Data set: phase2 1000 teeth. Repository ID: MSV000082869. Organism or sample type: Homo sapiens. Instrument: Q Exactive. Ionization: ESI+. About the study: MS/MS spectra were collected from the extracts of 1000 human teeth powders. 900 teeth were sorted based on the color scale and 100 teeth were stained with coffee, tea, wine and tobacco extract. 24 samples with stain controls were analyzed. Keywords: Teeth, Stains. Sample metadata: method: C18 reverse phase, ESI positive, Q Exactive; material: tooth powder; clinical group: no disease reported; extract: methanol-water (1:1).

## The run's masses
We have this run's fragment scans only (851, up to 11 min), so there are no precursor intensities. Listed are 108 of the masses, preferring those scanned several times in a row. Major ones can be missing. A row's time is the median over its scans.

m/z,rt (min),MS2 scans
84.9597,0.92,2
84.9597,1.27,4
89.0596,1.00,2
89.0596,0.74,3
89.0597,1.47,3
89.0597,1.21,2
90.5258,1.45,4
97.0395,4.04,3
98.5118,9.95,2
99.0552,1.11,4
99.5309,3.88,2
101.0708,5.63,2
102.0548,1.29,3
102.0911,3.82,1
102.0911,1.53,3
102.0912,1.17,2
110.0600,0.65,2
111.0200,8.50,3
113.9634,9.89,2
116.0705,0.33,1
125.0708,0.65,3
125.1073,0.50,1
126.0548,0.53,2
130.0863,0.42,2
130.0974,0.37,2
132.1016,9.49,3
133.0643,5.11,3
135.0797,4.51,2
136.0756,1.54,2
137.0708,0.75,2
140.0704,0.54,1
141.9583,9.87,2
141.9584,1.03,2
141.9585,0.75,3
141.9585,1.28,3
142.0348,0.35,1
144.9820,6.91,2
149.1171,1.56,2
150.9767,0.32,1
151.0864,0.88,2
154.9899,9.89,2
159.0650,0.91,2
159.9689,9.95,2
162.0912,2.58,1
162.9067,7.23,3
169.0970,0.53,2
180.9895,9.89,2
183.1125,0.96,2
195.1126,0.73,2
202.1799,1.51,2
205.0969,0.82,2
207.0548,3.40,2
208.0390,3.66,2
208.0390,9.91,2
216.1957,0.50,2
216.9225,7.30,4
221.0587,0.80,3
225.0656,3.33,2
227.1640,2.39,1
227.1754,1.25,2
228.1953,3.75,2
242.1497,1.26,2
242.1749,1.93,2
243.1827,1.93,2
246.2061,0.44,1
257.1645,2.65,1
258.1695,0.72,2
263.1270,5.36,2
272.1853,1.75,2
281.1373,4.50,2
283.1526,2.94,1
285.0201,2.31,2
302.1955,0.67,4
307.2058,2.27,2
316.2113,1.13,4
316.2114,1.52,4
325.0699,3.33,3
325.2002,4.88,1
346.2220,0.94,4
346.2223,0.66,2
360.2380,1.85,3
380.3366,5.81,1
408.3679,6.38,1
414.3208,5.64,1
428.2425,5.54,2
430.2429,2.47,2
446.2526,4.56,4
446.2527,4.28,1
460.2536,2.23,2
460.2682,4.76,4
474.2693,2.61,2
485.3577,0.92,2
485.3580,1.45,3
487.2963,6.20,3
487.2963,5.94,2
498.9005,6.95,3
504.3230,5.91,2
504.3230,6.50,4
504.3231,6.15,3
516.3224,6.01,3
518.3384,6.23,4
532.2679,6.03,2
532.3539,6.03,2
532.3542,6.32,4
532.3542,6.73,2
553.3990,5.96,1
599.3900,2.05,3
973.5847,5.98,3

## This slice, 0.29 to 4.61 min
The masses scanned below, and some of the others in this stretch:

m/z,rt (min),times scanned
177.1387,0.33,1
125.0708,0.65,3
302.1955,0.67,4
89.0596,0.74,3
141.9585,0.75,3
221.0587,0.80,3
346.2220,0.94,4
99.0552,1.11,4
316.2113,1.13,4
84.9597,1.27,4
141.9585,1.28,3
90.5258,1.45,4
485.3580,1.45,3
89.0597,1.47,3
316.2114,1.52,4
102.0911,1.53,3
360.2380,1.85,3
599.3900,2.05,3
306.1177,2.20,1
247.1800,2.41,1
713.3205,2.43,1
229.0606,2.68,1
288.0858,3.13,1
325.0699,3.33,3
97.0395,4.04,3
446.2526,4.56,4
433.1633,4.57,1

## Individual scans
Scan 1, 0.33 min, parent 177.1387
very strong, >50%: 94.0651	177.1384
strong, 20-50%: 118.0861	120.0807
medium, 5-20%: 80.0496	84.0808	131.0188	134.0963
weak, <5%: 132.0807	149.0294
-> Peaks explained: 134.0963 C9H12N+, 132.0807 C9H10N+, 120.0807 C8H10N+, 94.0651 C6H8N+, 84.0808 C5H10N+, 80.0496 C5H6N+. Ion formula C11H17N2+; adduct and structure open.
Ranked candidates: 0.20 N-Methylnicotinium, CN1CCCC1c1ccc[n+](C)c1 as [M]+; 0.06 Methylnicotine, Cc1ccc(C2CCCN2C)cn1 as [M+H]+; 0.74 not listed

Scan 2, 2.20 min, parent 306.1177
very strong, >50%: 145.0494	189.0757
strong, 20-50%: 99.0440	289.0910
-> Fragment formulas: 289.0910 C12H17O8+, 189.0757 C8H13O5+, 145.0494 C6H9O4+, 99.0440 C5H7O2+. Ion formula C12H20NO8+; adduct and structure open. Class: Carboxylic acids and derivatives.

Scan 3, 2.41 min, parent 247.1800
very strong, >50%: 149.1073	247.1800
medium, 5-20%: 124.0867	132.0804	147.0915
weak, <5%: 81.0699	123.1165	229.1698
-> Peaks explained: 149.1073 C9H13N2+, 132.0804 C9H10N+. C15H23N2O+; most likely C15H22N2O as [M+H]+. No structure assigned. Class: Pyridines and derivatives.
Ranked candidates for C15H22N2O [M+H]+: 0.44 CCCCCC(=O)N1CCCC1c1cccnc1; 0.05 CC(C)CCC(=O)N1CCCC1c1cccnc1 (in silico); 0.51 not listed

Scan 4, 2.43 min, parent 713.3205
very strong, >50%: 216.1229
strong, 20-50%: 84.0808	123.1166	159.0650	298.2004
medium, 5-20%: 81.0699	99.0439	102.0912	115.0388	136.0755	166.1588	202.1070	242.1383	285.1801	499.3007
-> Peaks explained: 216.1229 C10H18NO4+, 84.0808 C5H10N+. Formula only (level 4): ion C26H53N2O20+; adduct uncertain.

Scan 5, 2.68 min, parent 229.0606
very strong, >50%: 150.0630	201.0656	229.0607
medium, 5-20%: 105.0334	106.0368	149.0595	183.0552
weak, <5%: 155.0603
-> Fragment formulas: 201.0656 C11H9N2O2+, 183.0552 C11H7N2O+, 105.0334 C7H5O+. C12H9N2O3+; most likely C12H8N2O3 as [M+H]+. No structure assigned.
Ranked candidates for C12H8N2O3 [M+H]+: 0.12 1-hydroxy-9H-pyrido[3,4-b]indole-3-carboxylic acid, O=C(O)c1cc2c([nH]c3ccccc32)c(O)n1; 0.05 1H-pyrido[4,3-g][1,4]benzoxazine-8-carboxylic acid, O=C(O)c1cc2cc3c(cc2cn1)OC=CN3; 0.83 not listed

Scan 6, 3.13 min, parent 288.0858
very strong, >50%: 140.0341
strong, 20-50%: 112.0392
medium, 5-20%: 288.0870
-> Peaks explained: 140.0341 C6H6NO3+, 112.0392 C5H6NO2+. Formula only (level 4): C15H13NO5, [M+H]+.

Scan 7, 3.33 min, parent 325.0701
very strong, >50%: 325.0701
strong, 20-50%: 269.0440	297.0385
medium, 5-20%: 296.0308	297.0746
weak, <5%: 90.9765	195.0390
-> Assigned product ions: 297.0746 C17H13O5+, 297.0385 C16H9O6+, 269.0440 C15H9O5+. Ion formula C18H13O6+; adduct and structure open.

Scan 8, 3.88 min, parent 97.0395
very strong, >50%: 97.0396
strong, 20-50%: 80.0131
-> C4H5N2O+; most likely C4H4N2O as [M+H]+. No structure assigned.
Ranked candidates for C4H4N2O [M+H]+: 0.32 Pyrimidone, Oc1ncccn1; 0.68 not listed

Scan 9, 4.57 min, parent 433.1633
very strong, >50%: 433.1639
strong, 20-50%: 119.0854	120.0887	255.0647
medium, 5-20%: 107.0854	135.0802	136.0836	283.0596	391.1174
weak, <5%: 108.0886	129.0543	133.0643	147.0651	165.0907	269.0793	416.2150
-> Assigned product ions: 391.1174 C23H19O6+, 283.0596 C16H11O5+, 255.0647 C15H11O4+, 135.0802 C9H11O+, 119.0854 C9H11+, 107.0854 C8H11+. C26H25O6+; most likely C26H24O6 as [M+H]+. No structure assigned.

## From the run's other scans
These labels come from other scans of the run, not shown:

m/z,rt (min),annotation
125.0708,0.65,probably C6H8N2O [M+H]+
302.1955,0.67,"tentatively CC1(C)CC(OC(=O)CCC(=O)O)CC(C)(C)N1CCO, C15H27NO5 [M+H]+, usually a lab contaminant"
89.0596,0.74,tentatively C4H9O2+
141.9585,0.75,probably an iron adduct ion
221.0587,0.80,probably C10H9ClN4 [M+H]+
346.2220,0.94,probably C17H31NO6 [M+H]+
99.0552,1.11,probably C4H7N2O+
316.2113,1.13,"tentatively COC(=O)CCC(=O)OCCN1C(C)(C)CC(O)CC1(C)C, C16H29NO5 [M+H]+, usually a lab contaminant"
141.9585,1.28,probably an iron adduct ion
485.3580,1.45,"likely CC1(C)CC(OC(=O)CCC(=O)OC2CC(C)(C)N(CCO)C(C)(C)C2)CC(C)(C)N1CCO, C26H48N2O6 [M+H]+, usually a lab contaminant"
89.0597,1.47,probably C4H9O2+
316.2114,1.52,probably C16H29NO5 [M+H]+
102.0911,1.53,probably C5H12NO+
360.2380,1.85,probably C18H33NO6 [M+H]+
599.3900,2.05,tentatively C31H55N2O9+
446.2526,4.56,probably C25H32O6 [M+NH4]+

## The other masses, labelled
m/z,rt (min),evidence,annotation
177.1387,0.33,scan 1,C11H17N2+
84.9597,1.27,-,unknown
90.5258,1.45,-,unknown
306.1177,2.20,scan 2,C12H20NO8+
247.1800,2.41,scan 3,probably C15H22N2O [M+H]+
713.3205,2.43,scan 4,C26H53N2O20+
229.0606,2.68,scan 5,probably C12H8N2O3 [M+H]+
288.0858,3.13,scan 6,probably C15H13NO5 [M+H]+
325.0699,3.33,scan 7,C18H13O6+
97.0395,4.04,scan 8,probably C4H4N2O [M+H]+
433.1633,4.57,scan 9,probably C26H24O6 [M+H]+